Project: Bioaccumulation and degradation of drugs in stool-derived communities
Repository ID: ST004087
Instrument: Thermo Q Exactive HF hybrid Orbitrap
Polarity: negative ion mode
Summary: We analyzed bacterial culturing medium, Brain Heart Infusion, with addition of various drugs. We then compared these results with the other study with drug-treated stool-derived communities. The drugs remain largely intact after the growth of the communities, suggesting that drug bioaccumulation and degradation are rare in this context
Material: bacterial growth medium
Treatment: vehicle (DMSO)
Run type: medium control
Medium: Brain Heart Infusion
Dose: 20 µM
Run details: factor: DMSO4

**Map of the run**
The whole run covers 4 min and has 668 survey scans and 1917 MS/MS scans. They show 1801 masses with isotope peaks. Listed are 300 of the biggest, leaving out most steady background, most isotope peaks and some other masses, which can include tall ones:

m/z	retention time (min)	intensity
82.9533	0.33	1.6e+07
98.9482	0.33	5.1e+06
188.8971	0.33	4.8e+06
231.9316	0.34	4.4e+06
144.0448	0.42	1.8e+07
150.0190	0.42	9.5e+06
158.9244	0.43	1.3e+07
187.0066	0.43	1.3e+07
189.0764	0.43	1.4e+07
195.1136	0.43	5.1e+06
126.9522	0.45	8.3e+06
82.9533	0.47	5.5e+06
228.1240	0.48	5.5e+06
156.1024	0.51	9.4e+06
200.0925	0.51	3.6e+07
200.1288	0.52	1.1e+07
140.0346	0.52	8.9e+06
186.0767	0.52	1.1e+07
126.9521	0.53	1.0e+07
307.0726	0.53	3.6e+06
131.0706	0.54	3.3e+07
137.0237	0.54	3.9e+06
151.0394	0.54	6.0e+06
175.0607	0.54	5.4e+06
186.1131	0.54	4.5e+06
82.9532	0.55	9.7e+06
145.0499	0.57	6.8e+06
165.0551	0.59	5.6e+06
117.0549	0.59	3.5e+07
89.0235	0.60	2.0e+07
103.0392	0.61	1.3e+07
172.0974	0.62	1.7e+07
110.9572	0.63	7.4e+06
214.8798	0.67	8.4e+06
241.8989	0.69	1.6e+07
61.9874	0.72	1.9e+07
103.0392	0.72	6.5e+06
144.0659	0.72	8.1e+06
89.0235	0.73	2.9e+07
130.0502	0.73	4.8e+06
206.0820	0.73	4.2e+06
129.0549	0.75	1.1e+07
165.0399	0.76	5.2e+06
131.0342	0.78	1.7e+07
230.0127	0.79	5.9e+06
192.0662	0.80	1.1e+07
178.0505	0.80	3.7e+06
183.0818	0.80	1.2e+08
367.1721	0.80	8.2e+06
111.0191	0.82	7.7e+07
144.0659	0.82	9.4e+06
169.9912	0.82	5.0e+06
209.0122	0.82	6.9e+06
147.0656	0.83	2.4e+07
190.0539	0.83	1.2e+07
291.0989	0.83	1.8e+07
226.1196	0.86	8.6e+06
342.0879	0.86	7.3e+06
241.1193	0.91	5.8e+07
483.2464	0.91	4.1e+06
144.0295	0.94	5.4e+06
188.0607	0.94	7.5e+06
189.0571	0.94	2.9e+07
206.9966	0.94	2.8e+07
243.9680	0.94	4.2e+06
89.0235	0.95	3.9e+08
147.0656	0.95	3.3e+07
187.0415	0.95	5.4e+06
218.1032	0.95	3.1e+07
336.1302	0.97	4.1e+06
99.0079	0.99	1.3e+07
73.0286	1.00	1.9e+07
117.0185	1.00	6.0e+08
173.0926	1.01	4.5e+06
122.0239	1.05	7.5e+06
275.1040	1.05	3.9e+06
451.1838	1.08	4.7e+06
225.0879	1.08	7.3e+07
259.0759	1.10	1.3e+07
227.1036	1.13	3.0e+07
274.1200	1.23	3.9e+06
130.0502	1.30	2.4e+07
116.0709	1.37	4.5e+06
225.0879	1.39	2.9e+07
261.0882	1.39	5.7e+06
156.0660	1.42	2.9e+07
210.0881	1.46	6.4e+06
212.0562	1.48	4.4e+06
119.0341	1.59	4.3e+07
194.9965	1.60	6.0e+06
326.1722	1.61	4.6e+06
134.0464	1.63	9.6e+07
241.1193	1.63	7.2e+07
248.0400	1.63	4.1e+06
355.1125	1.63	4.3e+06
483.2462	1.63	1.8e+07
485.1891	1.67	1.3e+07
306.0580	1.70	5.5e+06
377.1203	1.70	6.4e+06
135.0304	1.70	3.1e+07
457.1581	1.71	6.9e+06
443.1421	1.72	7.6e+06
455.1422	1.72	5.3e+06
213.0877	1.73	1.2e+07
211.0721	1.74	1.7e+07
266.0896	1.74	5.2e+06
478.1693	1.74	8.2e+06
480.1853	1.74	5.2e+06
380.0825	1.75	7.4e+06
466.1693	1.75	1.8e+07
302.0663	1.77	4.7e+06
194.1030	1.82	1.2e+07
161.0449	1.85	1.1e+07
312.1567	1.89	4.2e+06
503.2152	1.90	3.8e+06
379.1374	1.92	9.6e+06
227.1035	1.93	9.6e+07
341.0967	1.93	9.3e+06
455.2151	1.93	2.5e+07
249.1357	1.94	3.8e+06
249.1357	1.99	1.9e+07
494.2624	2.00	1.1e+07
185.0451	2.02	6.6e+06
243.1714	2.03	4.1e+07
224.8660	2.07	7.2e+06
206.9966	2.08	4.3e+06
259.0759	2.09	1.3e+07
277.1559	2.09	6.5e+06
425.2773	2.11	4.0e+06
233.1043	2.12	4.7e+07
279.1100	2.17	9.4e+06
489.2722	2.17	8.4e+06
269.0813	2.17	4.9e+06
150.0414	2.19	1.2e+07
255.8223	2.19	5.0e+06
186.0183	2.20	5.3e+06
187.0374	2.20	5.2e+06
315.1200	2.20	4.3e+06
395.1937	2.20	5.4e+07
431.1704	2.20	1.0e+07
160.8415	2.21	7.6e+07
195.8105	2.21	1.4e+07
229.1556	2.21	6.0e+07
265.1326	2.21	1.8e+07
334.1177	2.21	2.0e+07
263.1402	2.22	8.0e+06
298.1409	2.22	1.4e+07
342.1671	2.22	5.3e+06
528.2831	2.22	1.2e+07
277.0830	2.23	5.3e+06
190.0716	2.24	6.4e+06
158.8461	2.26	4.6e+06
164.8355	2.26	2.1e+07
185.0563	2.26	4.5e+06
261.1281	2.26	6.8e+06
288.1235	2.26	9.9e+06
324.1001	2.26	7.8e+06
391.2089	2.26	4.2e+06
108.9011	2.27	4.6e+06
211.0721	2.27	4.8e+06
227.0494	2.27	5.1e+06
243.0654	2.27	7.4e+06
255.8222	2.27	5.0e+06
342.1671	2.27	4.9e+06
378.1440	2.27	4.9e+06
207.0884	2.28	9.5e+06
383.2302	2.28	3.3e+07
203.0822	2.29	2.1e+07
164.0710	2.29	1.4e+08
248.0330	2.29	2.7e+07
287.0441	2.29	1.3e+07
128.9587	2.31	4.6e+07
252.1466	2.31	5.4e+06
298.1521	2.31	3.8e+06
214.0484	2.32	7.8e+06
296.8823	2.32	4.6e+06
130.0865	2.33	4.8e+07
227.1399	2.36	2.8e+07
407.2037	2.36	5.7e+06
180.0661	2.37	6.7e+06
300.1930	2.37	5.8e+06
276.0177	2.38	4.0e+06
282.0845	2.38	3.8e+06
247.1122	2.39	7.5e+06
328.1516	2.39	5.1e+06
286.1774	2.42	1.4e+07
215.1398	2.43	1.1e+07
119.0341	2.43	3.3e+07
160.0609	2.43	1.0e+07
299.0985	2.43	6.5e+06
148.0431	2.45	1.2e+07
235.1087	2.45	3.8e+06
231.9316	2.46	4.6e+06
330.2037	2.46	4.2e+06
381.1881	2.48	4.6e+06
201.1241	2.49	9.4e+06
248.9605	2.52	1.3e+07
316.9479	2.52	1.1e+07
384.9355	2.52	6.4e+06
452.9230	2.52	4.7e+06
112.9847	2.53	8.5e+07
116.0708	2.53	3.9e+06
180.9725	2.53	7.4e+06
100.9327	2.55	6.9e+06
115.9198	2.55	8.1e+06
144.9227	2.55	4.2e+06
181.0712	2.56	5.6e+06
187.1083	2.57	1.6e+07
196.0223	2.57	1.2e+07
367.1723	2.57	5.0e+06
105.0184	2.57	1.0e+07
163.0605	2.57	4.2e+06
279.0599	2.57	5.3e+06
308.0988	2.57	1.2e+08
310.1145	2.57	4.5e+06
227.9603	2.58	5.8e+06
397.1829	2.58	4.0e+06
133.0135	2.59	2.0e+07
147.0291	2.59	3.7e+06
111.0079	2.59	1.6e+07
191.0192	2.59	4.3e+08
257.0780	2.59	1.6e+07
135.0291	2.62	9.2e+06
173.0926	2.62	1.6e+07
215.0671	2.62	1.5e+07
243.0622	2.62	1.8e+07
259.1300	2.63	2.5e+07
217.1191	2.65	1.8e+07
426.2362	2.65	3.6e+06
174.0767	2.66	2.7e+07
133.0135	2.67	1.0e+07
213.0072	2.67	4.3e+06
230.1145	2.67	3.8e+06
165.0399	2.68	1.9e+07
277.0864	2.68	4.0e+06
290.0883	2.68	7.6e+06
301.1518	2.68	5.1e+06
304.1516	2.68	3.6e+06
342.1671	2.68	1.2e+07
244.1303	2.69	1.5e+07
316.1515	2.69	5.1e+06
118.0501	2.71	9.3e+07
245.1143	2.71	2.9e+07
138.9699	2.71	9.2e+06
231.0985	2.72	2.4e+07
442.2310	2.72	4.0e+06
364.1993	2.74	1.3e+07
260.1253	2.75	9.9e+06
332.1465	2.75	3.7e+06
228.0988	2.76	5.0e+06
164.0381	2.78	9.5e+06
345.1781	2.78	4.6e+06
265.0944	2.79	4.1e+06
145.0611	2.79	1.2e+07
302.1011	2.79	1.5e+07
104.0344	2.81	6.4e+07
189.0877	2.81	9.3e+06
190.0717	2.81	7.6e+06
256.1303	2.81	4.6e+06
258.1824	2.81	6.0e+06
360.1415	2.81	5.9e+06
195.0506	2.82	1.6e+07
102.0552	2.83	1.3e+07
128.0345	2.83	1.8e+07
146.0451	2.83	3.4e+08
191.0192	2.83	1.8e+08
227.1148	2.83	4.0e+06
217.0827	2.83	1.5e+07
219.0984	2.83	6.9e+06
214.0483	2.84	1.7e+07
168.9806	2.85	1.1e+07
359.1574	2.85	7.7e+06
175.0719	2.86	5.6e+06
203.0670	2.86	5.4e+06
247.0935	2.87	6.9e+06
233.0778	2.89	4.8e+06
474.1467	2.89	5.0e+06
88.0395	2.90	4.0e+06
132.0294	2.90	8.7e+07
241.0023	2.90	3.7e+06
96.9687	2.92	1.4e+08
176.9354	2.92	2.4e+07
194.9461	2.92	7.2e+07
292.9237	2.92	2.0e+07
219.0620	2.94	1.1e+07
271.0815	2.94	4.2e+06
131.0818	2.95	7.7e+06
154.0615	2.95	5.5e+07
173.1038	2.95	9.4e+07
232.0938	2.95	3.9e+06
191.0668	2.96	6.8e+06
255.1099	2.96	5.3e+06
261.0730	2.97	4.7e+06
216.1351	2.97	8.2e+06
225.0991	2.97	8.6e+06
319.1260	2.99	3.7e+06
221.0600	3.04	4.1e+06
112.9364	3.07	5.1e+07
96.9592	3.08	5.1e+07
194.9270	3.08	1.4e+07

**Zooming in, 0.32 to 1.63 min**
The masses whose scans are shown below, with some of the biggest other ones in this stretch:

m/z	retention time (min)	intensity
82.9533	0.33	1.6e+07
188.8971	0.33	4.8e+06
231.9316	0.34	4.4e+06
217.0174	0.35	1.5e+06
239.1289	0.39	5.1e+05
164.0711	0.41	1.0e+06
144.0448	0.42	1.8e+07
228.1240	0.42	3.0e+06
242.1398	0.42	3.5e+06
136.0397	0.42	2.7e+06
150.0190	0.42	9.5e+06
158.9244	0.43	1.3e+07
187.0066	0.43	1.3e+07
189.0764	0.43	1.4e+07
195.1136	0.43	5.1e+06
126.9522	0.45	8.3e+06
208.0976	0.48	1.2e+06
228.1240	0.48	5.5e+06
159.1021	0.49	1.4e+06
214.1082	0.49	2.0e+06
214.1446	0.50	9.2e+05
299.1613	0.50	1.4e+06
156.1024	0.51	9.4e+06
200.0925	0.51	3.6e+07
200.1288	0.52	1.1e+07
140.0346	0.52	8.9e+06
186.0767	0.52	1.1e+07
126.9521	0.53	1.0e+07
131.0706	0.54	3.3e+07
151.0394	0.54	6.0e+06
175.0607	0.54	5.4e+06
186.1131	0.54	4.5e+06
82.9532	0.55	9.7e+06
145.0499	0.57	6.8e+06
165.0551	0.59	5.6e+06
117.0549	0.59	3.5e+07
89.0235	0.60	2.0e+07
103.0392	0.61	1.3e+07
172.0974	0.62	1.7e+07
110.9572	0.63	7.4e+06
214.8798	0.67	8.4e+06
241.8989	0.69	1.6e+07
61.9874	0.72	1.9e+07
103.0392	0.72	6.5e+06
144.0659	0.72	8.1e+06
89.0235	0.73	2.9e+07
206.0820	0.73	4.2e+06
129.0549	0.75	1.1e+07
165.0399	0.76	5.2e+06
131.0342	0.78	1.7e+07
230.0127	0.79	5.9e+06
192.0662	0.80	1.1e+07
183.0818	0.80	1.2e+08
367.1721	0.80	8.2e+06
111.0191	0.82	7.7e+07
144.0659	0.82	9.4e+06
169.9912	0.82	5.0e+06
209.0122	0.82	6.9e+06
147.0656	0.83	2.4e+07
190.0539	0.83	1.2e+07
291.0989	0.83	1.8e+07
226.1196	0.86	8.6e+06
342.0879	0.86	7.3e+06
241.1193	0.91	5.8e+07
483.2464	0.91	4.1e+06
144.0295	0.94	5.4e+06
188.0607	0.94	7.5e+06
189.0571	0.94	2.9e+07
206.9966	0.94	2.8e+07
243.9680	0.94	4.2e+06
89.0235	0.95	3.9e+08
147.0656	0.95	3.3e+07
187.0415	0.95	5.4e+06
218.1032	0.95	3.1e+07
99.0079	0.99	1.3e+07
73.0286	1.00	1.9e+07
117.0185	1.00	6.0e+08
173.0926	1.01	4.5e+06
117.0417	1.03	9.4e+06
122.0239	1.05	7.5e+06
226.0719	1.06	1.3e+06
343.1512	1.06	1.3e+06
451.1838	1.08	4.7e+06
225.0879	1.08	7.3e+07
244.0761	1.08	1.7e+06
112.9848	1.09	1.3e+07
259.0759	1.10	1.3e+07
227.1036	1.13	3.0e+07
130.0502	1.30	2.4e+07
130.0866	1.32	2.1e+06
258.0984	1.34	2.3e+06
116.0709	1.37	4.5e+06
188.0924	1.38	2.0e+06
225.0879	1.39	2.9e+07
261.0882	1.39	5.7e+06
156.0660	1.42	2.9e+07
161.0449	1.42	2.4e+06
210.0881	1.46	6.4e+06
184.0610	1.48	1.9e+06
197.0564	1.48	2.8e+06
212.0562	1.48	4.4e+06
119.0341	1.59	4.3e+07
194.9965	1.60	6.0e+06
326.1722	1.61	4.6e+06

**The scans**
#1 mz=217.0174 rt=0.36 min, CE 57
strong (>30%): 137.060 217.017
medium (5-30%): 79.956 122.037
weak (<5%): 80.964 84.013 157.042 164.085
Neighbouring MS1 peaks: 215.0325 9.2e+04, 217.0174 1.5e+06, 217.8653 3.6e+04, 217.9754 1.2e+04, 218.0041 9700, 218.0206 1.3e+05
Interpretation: C8H9O5S-; most likely C8H10O5S as [M-H]-. No structure assigned. Likely class: Organic sulfuric acids and derivatives.
Possible structures for C8H10O5S [M-H]- (probability):
  2-methoxy-4-methylphenol sulfate, COc1cc(C)ccc1OS(=O)(=O)O 0.39
  none of these 0.61
Peaks:
  137.060 C8H9O2- loss of SO3
  217.017 C8H9O5S- precursor

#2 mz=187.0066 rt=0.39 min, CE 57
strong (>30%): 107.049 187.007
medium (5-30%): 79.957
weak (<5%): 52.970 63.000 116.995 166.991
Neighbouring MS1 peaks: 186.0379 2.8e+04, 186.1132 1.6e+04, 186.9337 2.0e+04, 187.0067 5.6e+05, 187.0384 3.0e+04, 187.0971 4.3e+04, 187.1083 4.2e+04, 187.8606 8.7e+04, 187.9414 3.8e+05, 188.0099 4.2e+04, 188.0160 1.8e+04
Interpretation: C7H7O4S-; most likely C7H8O4S as [M-H]-. No structure assigned. Likely class: Organic sulfuric acids and derivatives.
Possible structures for C7H8O4S [M-H]- (probability):
  p-Cresol sulfate, Cc1ccc(OS(=O)(=O)O)cc1 0.31
  (3-methylphenyl) hydrogen sulfate, Cc1cccc(OS(=O)(=O)O)c1 0.10
  o-cresol sulfate, Cc1ccccc1OS(=O)(=O)O 0.08
  none of these 0.51
Peaks:
  107.049 C7H7O- loss of SO3
  187.007 C7H7O4S- precursor

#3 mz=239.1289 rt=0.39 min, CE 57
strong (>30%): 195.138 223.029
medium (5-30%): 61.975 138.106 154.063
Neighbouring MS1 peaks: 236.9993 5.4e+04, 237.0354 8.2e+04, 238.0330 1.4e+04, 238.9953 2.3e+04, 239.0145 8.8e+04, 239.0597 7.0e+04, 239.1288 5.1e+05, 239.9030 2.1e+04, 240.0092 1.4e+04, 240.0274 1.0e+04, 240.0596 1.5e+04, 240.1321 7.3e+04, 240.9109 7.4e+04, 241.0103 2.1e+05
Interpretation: Composition C13H19O4-; not identified further.
Peaks:
  195.138 C12H19O2- loss of CO2

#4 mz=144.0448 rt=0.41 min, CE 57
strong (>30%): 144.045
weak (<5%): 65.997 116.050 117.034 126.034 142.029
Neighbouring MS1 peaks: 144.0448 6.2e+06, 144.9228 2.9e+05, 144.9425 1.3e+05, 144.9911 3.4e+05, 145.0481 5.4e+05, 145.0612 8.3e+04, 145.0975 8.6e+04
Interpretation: C9H6NO-; most likely C9H7NO as [M-H]-. No structure assigned. Likely class: Indoles and derivatives.
Peaks:
  65.997 C3NO- loss of C6H6
  116.050 C8H6N- loss of CO
  117.034 C8H5O- loss of HCN
  144.045 C9H6NO- precursor

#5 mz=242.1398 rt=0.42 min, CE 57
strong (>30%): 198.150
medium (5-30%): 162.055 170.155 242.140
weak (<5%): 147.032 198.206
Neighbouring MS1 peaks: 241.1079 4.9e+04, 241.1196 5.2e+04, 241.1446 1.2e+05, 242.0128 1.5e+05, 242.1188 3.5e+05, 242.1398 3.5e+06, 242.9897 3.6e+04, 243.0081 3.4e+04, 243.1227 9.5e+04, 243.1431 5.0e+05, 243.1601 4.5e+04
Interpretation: Tentative composition C12H20NO4-.
Peaks:
  162.055 C9H8NO2-
  170.155 C10H20NO- loss of C2O3
  198.150 C11H20NO2- loss of CO2
  242.140 C12H20NO4- precursor

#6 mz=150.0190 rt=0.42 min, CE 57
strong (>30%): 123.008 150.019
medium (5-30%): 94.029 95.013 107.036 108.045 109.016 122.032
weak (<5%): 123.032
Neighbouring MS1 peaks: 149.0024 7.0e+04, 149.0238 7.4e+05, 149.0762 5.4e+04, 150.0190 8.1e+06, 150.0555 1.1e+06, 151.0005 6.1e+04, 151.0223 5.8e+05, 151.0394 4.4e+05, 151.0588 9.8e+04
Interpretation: Tentative composition C7H4NO3-.
Possible structures for C7H5NO3 [M-H]- (probability):
  N-(3,6-dioxocyclohexa-1,4-dien-1-yl)formamide, O=CNC1=CC(=O)C=CC1=O 0.07
  1,3-benzoxazole-4,7-diol, Oc1ccc(O)c2ocnc12 0.06
  O=CNC1=CC(=O)C(=O)C=C1 (in silico) 0.05
  1,3-benzoxazole-6,7-diol, Oc1ccc2ncoc2c1O 0.03
  none of these 0.79
Peaks:
  94.029 C5H4NO- loss of C2O2
  95.013 C5H3O2- loss of C2HNO
  150.019 C7H4NO3- precursor

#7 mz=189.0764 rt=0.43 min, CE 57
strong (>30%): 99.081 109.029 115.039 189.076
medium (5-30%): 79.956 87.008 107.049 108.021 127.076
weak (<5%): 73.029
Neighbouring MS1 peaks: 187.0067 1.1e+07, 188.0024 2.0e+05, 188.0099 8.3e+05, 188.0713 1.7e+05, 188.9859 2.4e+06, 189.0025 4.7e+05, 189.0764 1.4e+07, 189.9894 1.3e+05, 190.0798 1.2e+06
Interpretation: Composition C8H13O5-; not identified further.
Peaks:
  73.029 C3H5O2- loss of C5H8O3
  87.008 C3H3O3- loss of C5H10O2
  99.081 C6H11O- loss of C2H2O4
  107.049 C7H7O-
  109.029 C6H5O2-
  115.039 C5H7O3- loss of C3H6O2
  127.076 C7H11O2- loss of CH2O3
  189.076 C8H13O5- precursor

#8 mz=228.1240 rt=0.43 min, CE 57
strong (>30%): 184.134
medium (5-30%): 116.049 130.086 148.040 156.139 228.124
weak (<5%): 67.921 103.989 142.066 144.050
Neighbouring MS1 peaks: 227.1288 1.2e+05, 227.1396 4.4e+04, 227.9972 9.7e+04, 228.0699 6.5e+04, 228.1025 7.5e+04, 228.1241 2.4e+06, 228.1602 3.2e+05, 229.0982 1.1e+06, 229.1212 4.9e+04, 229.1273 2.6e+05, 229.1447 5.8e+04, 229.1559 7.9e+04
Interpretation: C11H18NO4-; most likely C11H19NO4 as [M-H]-. No structure assigned. Likely class: Carboxylic acids and derivatives.
Peaks:
  116.049 C8H6N-
  130.086 C6H12NO2- loss of C5H6O2
  148.040 C8H6NO2-
  156.139 C9H18NO- loss of C2O3
  184.134 C10H18NO2- loss of CO2
  228.124 C11H18NO4- precursor

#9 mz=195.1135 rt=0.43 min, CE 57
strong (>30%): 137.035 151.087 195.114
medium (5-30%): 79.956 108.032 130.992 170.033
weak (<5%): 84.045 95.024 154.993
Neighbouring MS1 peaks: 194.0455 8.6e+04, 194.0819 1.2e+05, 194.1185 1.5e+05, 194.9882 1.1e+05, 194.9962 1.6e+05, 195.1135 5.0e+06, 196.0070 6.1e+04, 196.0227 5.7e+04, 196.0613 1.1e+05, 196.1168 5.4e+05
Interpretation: C10H15N2O2-; most likely C10H16N2O2 as [M-H]-. No structure assigned.
Possible structures for C10H16N2O2 [M-H]- (probability):
  CC(C)Cc1ncc(C(C)O)[nH]c1=O (in silico) 0.13
  CCC(C)c1ncc(C(C)O)[nH]c1=O (in silico) 0.05
  CC(C)Cc1cnc(C(C)O)c(=O)[nH]1 (in silico) 0.04
  none of these 0.78
Peaks:
  137.035 C6H5N2O2- loss of C4H10
  151.087 C8H11N2O- loss of C2H4O
  195.114 C10H15N2O2- precursor

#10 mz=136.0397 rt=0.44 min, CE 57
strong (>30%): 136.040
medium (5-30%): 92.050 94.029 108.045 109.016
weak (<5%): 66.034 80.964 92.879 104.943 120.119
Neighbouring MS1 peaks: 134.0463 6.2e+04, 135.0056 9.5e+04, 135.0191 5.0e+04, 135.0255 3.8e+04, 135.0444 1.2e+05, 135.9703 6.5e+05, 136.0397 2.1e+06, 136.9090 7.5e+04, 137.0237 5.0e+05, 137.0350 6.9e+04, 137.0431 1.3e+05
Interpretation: C7H6NO2-; most likely C7H7NO2 as [M-H]-. No structure assigned.
Peaks:
  66.034 C4H4N- loss of C3H2O2
  92.050 C6H6N- loss of CO2
  94.029 C5H4NO- loss of C2H2O
  108.045 C6H6NO- loss of CO
  136.040 C7H6NO2- precursor

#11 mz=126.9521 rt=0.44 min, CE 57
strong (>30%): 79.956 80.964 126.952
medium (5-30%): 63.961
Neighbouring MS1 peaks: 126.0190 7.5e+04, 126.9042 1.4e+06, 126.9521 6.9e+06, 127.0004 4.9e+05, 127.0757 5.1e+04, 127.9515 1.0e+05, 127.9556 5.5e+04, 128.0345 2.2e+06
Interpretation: CH3O3S2-; most likely CH4O3S2 as [M-H]-. No structure assigned.
Possible structures for CH4O3S2 [M-H]- (probability):
  sulfanylmethanesulfonic acid, O=S(=O)(O)CS 0.38
  sulfosulfanylmethane, CSS(=O)(=O)O 0.37
  none of these 0.25
Peaks:
  80.964 HO3S- loss of CH2S
  126.952 CH3O3S2- precursor

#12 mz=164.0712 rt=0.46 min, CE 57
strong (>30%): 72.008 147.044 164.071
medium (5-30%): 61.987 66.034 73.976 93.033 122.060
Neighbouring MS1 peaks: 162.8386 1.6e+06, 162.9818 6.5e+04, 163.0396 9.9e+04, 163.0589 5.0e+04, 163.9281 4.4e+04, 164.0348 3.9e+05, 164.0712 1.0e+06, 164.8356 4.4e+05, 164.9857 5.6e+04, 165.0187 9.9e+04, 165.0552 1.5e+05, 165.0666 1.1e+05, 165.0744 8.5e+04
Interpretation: Composition C9H10NO2-; not identified further. Likely class: Carboxylic acids and derivatives.
Peaks:
  66.034 C4H4N- loss of C5H6O2
  72.008 C2H2NO2- loss of C7H8
  93.033 C6H5O- loss of C3H5NO
  122.060 C7H8NO- loss of C2H2O
  147.044 C9H7O2- loss of NH3
  164.071 C9H10NO2- precursor

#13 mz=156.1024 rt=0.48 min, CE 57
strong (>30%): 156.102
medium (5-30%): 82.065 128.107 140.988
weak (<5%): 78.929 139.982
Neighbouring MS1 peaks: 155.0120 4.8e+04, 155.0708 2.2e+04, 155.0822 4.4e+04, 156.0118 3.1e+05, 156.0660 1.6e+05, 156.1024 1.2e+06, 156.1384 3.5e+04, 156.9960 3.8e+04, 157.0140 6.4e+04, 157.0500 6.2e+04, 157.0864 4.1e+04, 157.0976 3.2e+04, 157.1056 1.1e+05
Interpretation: Composition C8H14NO2-; not identified further.
Peaks:
  82.065 C5H8N- loss of C3H6O2
  128.107 C7H14NO- loss of CO
  156.102 C8H14NO2- precursor

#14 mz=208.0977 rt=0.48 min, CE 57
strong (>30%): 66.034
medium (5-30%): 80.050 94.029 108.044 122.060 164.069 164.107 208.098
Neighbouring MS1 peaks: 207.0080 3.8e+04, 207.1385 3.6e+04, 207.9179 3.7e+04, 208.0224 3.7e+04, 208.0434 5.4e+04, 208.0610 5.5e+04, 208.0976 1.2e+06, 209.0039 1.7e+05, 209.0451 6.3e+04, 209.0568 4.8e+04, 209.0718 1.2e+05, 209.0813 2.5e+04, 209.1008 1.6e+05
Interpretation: C11H14NO3-; most likely C11H15NO3 as [M-H]-. No structure assigned.
Peaks:
  66.034 C4H4N- loss of C7H10O3
  80.050 C5H6N- loss of C6H8O3
  94.029 C5H4NO- loss of C6H10O2
  108.044 C6H6NO- loss of C5H8O2
  122.060 C7H8NO- loss of C4H6O2
  164.069 C9H10NO2- loss of C2H4O
  164.107 C10H14NO- loss of CO2
  208.098 C11H14NO3- precursor

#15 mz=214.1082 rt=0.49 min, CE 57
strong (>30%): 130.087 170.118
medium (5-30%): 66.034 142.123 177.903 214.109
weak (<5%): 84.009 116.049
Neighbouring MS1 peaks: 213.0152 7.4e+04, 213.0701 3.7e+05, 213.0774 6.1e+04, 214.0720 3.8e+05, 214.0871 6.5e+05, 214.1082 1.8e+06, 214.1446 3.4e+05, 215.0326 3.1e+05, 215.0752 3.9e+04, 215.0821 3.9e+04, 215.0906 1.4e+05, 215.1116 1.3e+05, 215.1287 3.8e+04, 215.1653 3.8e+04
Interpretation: C10H16NO4-; most likely C10H17NO4 as [M-H]-. No structure assigned.
Possible structures for C10H17NO4 [M-H]- (probability):
  4-methyl-2-(2-oxobutanoylamino)pentanoic acid, CCC(=O)C(=O)NC(CC(C)C)C(=O)O 0.24
  Dihydrokainic acid, CC(C)C1CNC(C(=O)O)C1CC(=O)O 0.04
  4-methyl-2-(4-oxobutanoylamino)pentanoic acid, CC(C)CC(NC(=O)CCC=O)C(=O)O 0.04
  CCC(=O)C(=O)NC(C(=O)O)C(C)CC (in silico) 0.03
  none of these 0.65
Peaks:
  66.034 C4H4N- loss of C6H12O4
  130.087 C6H12NO2- loss of C4H4O2
  142.123 C8H16NO- loss of C2O3
  170.118 C9H16NO2- loss of CO2
  214.109 C10H16NO4- precursor

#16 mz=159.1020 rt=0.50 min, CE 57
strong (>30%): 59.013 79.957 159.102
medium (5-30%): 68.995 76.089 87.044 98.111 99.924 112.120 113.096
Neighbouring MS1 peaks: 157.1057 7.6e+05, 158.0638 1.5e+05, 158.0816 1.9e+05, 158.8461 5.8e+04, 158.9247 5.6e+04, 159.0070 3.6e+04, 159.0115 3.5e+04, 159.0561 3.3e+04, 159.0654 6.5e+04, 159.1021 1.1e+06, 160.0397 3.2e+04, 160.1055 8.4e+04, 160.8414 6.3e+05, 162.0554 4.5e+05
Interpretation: Composition C8H15O3-; not identified further.
Peaks:
  59.013 C2H3O2- loss of C6H12O
  87.044 C4H7O2- loss of C4H8O
  113.096 C7H13O- loss of CH2O2
  159.102 C8H15O3- precursor

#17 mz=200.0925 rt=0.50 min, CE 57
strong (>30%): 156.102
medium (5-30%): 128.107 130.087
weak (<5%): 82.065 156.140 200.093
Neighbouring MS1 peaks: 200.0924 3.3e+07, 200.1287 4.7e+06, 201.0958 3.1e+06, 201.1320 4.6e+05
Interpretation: C9H14NO4-; most likely C9H15NO4 as [M-H]-. No structure assigned.
Possible structures for C9H15NO4 [M-H]- (probability):
  4-methyl-2-(2-oxopropanoylamino)pentanoic acid, CC(=O)C(=O)NC(CC(C)C)C(=O)O 0.10
  none of these 0.90
Peaks:
  128.107 C7H14NO- loss of C2O3
  130.087 C6H12NO2- loss of C3H2O2
  156.102 C8H14NO2- loss of CO2
  200.093 C9H14NO4- precursor

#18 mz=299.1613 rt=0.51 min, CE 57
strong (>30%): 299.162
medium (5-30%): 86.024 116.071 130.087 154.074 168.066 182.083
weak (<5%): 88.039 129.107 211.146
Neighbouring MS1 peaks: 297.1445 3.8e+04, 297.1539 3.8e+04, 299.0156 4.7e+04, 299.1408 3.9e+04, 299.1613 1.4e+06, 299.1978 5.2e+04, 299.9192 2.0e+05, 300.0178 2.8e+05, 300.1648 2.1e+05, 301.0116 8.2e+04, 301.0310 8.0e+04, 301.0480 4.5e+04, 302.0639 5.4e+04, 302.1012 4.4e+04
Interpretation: Composition C14H23N2O5-; not identified further. Likely class: Carboxylic acids and derivatives.
Peaks:
  86.024 C3H4NO2-
  88.039 C3H6NO2-
  116.071 C5H10NO2- loss of C9H13NO3
  130.087 C6H12NO2- loss of C8H11NO3
  168.066 C8H10NO3- loss of C6H13NO2
  182.083 C9H12NO3- loss of C5H11NO2
  211.146 C11H19N2O2- loss of C3H4O3
  299.162 C14H23N2O5- precursor

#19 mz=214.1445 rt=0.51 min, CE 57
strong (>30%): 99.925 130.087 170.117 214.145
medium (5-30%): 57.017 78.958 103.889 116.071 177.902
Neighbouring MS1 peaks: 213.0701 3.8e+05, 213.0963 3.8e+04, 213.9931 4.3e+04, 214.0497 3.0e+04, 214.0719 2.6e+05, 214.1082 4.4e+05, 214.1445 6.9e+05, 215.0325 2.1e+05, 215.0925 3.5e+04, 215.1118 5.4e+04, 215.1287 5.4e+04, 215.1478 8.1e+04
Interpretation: C11H20NO3-; most likely C11H21NO3 as [M-H]-. No structure assigned. Likely class: Carboxylic acids and derivatives.
Peaks:
  116.071 C5H10NO2- loss of C6H10O
  130.087 C6H12NO2- loss of C5H8O
  170.117 C9H16NO2- loss of C2H4O
  214.145 C11H20NO3- precursor

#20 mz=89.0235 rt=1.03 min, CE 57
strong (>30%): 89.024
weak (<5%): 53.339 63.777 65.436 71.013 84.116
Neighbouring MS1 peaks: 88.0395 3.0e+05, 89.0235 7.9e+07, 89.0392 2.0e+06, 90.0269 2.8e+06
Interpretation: Composition C3H5O3-; not identified further. A better scan would help confirm this.

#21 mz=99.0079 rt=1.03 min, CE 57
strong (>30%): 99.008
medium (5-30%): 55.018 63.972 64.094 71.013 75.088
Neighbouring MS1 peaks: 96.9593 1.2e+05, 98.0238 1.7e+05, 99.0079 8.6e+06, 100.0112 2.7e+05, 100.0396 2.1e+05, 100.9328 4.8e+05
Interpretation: C4H3O3-; most likely C4H4O3 as [M-H]-. No structure assigned.
Possible structures for C4H4O3 [M-H]- (probability):
  Succinic anhydride, O=C1CCC(=O)O1 0.41
  none of these 0.59
Peaks:
  55.018 C3H3O- loss of CO2
  71.013 C3H3O2- loss of CO
  99.008 C4H3O3- precursor

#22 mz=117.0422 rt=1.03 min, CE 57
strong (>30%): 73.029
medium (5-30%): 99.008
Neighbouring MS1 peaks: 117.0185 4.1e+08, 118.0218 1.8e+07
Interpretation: Tentative composition C2H5N4O2-. A better scan would help confirm this. The spectrum may be mixed.
Possible structures for C2H6N4O2 [M-H]- (probability):
  Biurea, NC(=O)NNC(N)=O 0.18
  none of these 0.82

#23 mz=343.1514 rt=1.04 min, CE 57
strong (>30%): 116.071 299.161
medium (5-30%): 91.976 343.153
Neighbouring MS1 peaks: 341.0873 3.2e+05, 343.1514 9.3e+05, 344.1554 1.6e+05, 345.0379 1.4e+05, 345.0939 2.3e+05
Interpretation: Tentative composition C15H23N2O7-. A better scan would help confirm this.
Peaks:
  116.071 C5H10NO2-
  299.161 C14H23N2O5- loss of CO2

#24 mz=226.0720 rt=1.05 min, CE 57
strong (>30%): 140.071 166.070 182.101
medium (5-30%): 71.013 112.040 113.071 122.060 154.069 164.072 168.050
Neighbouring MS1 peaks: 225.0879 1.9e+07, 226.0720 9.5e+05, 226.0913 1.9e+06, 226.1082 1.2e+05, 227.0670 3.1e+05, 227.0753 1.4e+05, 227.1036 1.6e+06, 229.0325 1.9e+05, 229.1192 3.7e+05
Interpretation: Tentative composition C10H12NO5-. This ion alone may not settle the call. The spectrum may be mixed.

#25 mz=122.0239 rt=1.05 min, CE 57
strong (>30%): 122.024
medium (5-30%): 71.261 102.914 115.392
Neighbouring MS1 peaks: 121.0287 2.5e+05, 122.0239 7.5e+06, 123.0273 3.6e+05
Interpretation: Tentative composition C6H4NO2-. A better scan would help confirm this.

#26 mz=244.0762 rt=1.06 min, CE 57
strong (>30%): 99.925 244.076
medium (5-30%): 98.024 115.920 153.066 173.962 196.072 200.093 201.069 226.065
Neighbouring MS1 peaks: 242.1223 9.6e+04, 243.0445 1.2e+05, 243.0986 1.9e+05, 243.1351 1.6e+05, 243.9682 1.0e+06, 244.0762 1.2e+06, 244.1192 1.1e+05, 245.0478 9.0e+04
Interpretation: C9H14N3O3S-; most likely C9H15N3O3S as [M-H]-. No structure assigned. Much of the strong signal is not assigned to this ion. The spectrum may be mixed.

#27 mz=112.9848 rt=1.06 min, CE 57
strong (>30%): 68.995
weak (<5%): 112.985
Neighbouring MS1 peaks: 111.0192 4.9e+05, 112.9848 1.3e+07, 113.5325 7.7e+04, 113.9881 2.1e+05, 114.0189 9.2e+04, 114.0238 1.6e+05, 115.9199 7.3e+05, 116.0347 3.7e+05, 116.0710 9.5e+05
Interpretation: Likely Trifluoroacetic acid, O=C(O)C(F)(F)F (C2HF3O2, [M-H]-). Likely class: Carboxylic acids and derivatives. A better scan would help confirm this.
Possible structures for C2HF3O2 [M-H]- (probability):
  Trifluoroacetic acid, O=C(O)C(F)(F)F 0.76
  none of these 0.24
Peaks:
  68.995 CF3- loss of CO2
  112.985 C2F3O2- precursor

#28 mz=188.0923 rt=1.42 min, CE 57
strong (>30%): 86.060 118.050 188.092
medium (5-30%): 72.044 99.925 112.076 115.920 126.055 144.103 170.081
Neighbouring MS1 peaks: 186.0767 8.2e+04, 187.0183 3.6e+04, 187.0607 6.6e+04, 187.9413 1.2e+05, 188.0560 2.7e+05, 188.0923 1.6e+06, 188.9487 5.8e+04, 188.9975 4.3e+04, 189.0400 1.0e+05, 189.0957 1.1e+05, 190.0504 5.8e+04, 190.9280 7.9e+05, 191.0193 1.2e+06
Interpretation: C8H14NO4-; most likely C8H15NO4 as [M-H]-. No structure assigned.
Possible structures for C8H15NO4 [M-H]- (probability):
  2 -(Butylamido)-4-hydroxybutanoic acid, CCCC(=O)NC(CCO)C(=O)O 0.20
  4-hydroxy-2-(2-methylpropanoylamino)butanoic acid, CC(C)C(=O)NC(CCO)C(=O)O (in silico) 0.03
  none of these 0.77
Peaks:
  72.044 C3H6NO- loss of C5H8O3
  86.060 C4H8NO- loss of C4H6O3
  112.076 C6H10NO- loss of C2H4O3
  118.050 C4H8NO3- loss of C4H6O
  126.055 C6H8NO2- loss of C2H6O2
  144.103 C7H14NO2- loss of CO2
  170.081 C8H12NO3- loss of H2O
  188.092 C8H14NO4- precursor

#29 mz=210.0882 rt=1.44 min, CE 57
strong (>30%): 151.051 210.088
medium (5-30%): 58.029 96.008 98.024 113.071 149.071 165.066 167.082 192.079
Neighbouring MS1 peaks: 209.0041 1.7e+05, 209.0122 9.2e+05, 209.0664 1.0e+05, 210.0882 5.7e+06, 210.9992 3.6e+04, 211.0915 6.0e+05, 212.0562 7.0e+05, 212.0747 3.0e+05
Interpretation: Composition C9H12N3O3-; not identified further. Likely class: Carboxylic acids and derivatives.
Peaks:
  58.029 C2H4NO- loss of C7H8N2O2
  96.008 C4H2NO2- loss of C5H10N2O
  98.024 C4H4NO2- loss of C5H8N2O
  113.071 C5H9N2O- loss of C4H3NO2
  149.071 C8H9N2O- loss of CH3NO2
  151.051 C7H7N2O2- loss of C2H5NO
  165.066 C8H9N2O2- loss of CH3NO
  167.082 C8H11N2O2- loss of HNCO
  210.088 C9H12N3O3- precursor

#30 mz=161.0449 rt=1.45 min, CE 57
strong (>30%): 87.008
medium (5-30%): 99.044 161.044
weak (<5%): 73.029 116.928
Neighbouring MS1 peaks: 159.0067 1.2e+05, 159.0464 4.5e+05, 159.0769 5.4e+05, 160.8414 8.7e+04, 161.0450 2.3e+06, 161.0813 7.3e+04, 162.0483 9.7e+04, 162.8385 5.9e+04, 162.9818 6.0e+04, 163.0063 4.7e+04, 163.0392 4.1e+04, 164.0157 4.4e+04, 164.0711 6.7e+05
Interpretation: Composition C6H9O5-; not identified further.
Peaks:
  87.008 C3H3O3- loss of C3H6O2
  99.044 C5H7O2- loss of CH2O3
  161.044 C6H9O5- precursor

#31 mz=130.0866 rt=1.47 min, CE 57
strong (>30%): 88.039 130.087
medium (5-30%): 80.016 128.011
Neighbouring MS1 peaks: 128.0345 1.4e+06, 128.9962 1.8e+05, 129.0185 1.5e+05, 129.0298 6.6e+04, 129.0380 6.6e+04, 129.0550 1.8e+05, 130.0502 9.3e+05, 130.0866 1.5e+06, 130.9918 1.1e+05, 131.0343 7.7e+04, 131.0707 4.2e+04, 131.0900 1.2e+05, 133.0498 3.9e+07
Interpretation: Composition C6H12NO2-; not identified further. May be an in-source fragment.
Peaks:
  88.039 C3H6NO2- loss of C3H6
  130.087 C6H12NO2- precursor

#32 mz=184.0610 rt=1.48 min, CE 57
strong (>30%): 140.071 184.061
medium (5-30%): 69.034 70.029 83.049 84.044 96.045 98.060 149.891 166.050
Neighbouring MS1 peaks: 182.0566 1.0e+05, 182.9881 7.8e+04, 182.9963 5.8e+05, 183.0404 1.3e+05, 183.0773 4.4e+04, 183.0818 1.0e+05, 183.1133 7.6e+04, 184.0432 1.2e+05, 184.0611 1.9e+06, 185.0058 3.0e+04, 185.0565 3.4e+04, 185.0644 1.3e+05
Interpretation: C8H10NO4-; most likely C8H11NO4 as [M-H]-. No structure assigned.
Peaks:
  69.034 C4H5O- loss of C4H5NO3
  70.029 C3H4NO- loss of C5H6O3
  83.049 C5H7O- loss of C3H3NO3
  84.044 C4H6NO- loss of C4H4O3
  96.045 C5H6NO- loss of C3H4O3
  98.060 C5H8NO- loss of C3H2O3
  140.071 C7H10NO2- loss of CO2
  166.050 C8H8NO3- loss of H2O
  184.061 C8H10NO4- precursor

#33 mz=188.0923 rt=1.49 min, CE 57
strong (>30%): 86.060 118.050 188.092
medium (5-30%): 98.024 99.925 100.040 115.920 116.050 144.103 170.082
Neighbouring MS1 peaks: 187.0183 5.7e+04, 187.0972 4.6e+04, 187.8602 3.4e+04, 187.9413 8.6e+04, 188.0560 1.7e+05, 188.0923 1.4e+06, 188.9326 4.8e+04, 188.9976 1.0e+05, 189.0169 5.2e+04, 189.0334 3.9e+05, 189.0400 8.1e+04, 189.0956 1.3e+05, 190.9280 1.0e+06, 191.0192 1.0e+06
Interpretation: C8H14NO4-; most likely C8H15NO4 as [M-H]-. No structure assigned.
Possible structures for C8H15NO4 [M-H]- (probability):
  2 -(Butylamido)-4-hydroxybutanoic acid, CCCC(=O)NC(CCO)C(=O)O 0.19
  4-hydroxy-2-(2-methylpropanoylamino)butanoic acid, CC(C)C(=O)NC(CCO)C(=O)O (in silico) 0.03
  none of these 0.78
Peaks:
  86.060 C4H8NO- loss of C4H6O3
  98.024 C4H4NO2- loss of C4H10O2
  100.040 C4H6NO2- loss of C4H8O2
  116.050 C8H6N-
  118.050 C4H8NO3- loss of C4H6O
  144.103 C7H14NO2- loss of CO2
  170.082 C8H12NO3- loss of H2O
  188.092 C8H14NO4- precursor

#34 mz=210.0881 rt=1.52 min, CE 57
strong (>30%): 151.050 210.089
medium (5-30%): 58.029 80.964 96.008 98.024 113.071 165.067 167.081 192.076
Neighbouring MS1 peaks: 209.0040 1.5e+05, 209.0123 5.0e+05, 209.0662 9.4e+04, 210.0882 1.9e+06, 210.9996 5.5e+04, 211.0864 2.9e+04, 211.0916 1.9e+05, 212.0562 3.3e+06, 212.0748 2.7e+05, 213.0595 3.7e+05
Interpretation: Composition C9H12N3O3-; not identified further. Likely class: Carboxylic acids and derivatives.
Peaks:
  58.029 C2H4NO- loss of C7H8N2O2
  96.008 C4H2NO2- loss of C5H10N2O
  98.024 C4H4NO2- loss of C5H8N2O
  113.071 C5H9N2O- loss of C4H3NO2
  151.050 C7H7N2O2- loss of C2H5NO
  165.067 C8H9N2O2- loss of CH3NO
  167.081 C8H11N2O2- loss of HNCO
  192.076 C9H10N3O2- loss of H2O
  210.089 C9H12N3O3- precursor

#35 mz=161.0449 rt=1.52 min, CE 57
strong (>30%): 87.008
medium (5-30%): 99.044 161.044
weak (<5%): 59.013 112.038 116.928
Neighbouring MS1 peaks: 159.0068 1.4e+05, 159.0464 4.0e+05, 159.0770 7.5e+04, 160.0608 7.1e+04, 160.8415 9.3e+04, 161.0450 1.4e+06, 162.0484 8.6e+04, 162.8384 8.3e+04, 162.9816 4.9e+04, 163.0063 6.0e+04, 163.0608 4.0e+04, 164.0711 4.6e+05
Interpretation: Composition C6H9O5-; not identified further.
Peaks:
  87.008 C3H3O3- loss of C3H6O2
  99.044 C5H7O2- loss of CH2O3
  161.044 C6H9O5- precursor

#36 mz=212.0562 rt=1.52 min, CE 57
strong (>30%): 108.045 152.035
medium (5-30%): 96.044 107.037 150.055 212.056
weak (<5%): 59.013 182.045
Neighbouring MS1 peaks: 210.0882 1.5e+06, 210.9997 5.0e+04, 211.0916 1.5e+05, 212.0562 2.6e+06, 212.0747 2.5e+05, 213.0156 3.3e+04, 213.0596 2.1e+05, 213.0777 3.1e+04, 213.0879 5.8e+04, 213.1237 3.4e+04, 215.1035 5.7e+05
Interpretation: Composition C9H10NO5-; not identified further.
Peaks:
  96.044 C5H6NO- loss of C4H4O4
  108.045 C6H6NO- loss of C3H4O4
  150.055 C8H8NO2- loss of CH2O3
  152.035 C7H6NO3- loss of C2H4O2
  212.056 C9H10NO5- precursor

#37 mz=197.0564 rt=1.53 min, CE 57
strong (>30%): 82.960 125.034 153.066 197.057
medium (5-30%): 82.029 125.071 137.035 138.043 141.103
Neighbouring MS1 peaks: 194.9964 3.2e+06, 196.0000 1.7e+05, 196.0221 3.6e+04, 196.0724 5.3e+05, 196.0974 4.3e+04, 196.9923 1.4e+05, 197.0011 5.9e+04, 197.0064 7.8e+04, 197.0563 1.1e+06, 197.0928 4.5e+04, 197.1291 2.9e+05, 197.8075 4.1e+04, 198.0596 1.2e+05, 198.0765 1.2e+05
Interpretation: Composition C8H9N2O4-; not identified further.
Peaks:
  82.029 C4H4NO- loss of C4H5NO3
  125.034 C5H5N2O2- loss of C3H4O2
  125.071 C6H9N2O- loss of C2O3
  137.035 C6H5N2O2- loss of C2H4O2
  153.066 C7H9N2O2- loss of CO2
  197.057 C8H9N2O4- precursor

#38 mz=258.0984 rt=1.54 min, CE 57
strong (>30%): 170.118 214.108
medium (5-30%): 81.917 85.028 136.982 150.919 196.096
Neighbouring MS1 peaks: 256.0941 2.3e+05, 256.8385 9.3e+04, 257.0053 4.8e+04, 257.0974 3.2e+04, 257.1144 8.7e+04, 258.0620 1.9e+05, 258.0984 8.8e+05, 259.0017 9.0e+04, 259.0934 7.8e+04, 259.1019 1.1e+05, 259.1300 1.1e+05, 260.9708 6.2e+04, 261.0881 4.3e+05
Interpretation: C11H16NO6-; most likely C11H17NO6 as [M-H]-. No structure assigned. Likely class: Carboxylic acids and derivatives.
Peaks:
  85.028 C4H5O2- loss of C7H11NO4
  170.118 C9H16NO2- loss of C2O4
  196.096 C10H14NO3- loss of CH2O3
  214.108 C10H16NO4- loss of CO2

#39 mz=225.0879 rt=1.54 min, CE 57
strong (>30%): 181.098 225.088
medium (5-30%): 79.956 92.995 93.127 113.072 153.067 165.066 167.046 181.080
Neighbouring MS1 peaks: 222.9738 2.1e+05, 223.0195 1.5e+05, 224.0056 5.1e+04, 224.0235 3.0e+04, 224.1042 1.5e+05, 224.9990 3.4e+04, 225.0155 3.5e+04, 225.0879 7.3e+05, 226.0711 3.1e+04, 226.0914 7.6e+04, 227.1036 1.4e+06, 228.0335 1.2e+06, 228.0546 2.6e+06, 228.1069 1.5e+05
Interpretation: Composition C10H13N2O4-; not identified further. Likely class: Carboxylic acids and derivatives.
Peaks:
  113.072 C5H9N2O- loss of C5H4O3
  153.067 C7H9N2O2- loss of C3H4O2
  165.066 C8H9N2O2- loss of C2H4O2
  167.046 C7H7N2O3- loss of C3H6O
  181.098 C9H13N2O2- loss of CO2
  225.088 C10H13N2O4- precursor

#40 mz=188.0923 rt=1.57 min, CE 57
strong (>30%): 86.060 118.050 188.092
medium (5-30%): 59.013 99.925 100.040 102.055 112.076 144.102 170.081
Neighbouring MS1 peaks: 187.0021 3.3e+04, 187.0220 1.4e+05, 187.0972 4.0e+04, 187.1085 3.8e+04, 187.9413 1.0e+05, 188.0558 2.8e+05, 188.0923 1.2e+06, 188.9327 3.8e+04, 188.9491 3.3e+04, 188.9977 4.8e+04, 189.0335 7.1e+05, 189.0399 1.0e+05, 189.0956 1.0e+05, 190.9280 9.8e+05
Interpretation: C8H14NO4-; most likely C8H15NO4 as [M-H]-. No structure assigned.
Possible structures for C8H15NO4 [M-H]- (probability):
  2 -(Butylamido)-4-hydroxybutanoic acid, CCCC(=O)NC(CCO)C(=O)O 0.19
  4-hydroxy-2-(2-methylpropanoylamino)butanoic acid, CC(C)C(=O)NC(CCO)C(=O)O (in silico) 0.03
  none of these 0.78
Peaks:
  59.013 C2H3O2- loss of C6H11NO2
  86.060 C4H8NO- loss of C4H6O3
  100.040 C4H6NO2- loss of C4H8O2
  102.055 C4H8NO2- loss of C4H6O2
  112.076 C6H10NO- loss of C2H4O3
  118.050 C4H8NO3- loss of C4H6O
  144.102 C7H14NO2- loss of CO2
  170.081 C8H12NO3- loss of H2O
  188.092 C8H14NO4- precursor

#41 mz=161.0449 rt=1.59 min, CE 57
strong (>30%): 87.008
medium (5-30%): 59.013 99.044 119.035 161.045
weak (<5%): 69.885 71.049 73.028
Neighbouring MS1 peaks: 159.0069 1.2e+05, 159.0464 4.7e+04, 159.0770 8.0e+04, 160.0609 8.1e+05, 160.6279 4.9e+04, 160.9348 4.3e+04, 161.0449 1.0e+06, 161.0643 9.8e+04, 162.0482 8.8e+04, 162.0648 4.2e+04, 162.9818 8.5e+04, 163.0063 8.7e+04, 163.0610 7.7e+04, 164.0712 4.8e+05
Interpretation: Composition C6H9O5-; not identified further.
Peaks:
  59.013 C2H3O2- loss of C4H6O3
  73.028 C3H5O2- loss of C3H4O3
  87.008 C3H3O3- loss of C3H6O2
  99.044 C5H7O2- loss of CH2O3
  119.035 C4H7O4- loss of C2H2O
  161.045 C6H9O5- precursor

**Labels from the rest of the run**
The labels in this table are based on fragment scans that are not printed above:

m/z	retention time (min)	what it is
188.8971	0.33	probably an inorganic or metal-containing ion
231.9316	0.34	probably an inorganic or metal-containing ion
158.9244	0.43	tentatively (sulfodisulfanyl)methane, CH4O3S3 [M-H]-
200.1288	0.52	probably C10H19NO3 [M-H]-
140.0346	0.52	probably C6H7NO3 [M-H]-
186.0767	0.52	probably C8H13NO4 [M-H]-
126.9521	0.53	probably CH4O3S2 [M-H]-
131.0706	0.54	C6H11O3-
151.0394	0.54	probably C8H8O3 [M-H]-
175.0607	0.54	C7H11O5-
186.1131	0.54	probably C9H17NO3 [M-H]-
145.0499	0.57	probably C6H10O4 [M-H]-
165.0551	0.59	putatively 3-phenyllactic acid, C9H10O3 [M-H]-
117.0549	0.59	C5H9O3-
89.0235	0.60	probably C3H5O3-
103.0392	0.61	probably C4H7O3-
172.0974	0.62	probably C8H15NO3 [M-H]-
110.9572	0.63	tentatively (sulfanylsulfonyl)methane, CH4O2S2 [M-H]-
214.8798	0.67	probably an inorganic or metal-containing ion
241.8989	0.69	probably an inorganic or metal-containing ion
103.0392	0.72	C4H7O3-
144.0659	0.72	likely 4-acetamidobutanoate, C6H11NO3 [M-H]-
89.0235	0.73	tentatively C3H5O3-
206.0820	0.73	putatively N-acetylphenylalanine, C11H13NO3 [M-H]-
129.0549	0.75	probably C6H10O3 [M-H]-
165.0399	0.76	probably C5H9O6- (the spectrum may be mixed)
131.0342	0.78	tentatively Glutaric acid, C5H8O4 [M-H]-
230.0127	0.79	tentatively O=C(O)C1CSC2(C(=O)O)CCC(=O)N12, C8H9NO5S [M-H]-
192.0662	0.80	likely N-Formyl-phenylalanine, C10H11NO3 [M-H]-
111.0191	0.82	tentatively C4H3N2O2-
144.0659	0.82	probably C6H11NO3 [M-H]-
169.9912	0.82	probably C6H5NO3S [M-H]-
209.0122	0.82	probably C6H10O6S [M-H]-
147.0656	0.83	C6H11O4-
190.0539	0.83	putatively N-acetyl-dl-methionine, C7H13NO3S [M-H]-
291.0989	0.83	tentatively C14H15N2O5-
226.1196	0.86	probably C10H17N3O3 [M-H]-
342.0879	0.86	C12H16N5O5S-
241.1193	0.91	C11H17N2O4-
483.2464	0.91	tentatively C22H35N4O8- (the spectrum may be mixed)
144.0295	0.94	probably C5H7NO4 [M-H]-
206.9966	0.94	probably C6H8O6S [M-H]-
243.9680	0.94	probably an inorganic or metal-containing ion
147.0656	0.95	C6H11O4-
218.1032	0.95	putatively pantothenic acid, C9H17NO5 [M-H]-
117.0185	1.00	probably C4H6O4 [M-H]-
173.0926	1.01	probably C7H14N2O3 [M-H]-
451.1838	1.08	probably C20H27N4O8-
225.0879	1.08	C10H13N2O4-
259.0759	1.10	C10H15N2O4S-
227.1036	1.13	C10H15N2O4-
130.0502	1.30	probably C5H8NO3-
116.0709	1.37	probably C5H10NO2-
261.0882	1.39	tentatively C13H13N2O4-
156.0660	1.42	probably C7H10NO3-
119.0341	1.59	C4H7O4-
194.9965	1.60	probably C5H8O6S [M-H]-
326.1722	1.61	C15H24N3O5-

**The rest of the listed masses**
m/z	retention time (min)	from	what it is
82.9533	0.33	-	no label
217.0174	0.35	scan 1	probably C8H10O5S [M-H]-
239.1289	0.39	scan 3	C13H19O4-
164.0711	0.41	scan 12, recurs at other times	C9H10NO2- (perhaps background, or a peak's tail)
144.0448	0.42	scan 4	probably C9H7NO [M-H]-
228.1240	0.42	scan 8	probably C11H19NO4 [M-H]-
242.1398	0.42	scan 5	tentatively C12H20NO4-
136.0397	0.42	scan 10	probably C7H7NO2 [M-H]-
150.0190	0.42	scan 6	tentatively C7H4NO3-
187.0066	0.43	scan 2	probably C7H8O4S [M-H]-
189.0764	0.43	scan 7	C8H13O5-
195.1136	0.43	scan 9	probably C10H16N2O2 [M-H]-
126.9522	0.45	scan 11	probably CH4O3S2 [M-H]-
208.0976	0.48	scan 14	probably C11H15NO3 [M-H]-
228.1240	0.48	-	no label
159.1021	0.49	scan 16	C8H15O3-
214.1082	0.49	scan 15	probably C10H17NO4 [M-H]-
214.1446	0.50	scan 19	probably C11H21NO3 [M-H]-
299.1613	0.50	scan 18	C14H23N2O5-
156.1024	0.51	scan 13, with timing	C8H14NO2-, probably an in-source fragment of the molecule that gives 200.0925 (C9H15NO4)
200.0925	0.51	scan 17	probably C9H15NO4 [M-H]-
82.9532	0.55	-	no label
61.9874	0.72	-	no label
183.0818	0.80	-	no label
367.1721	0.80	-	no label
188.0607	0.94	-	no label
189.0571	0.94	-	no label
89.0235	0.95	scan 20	probably C3H5O3-
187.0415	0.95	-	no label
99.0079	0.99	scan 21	probably C4H4O3 [M-H]-
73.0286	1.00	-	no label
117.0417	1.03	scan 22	tentatively C2H5N4O2- (the spectrum may be mixed)
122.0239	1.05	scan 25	tentatively C6H4NO2-
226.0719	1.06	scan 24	tentatively C10H12NO5- (the spectrum may be mixed)
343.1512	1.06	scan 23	tentatively C15H23N2O7-
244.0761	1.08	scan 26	probably C9H15N3O3S [M-H]- (the spectrum may be mixed)
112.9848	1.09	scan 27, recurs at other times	likely Trifluoroacetic acid, C2HF3O2 [M-H]-, usually a lab contaminant (perhaps background, or a peak's tail)
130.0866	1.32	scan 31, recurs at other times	C6H12NO2- (perhaps background, or a peak's tail)
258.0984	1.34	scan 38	probably C11H17NO6 [M-H]-
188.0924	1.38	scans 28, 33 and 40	probably C8H15NO4 [M-H]-
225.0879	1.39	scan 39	C10H13N2O4-
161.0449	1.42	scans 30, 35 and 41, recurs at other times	C6H9O5- (perhaps background, or a peak's tail)
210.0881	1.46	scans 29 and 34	C9H12N3O3-
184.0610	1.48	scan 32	probably C8H11NO4 [M-H]-
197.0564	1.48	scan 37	C8H9N2O4-
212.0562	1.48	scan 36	C9H10NO5-

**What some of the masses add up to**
- At 0.51 min, 2 masses probably come from one molecule, C9H15NO4: 200.0925 [M-H]- and 156.1024 fragment.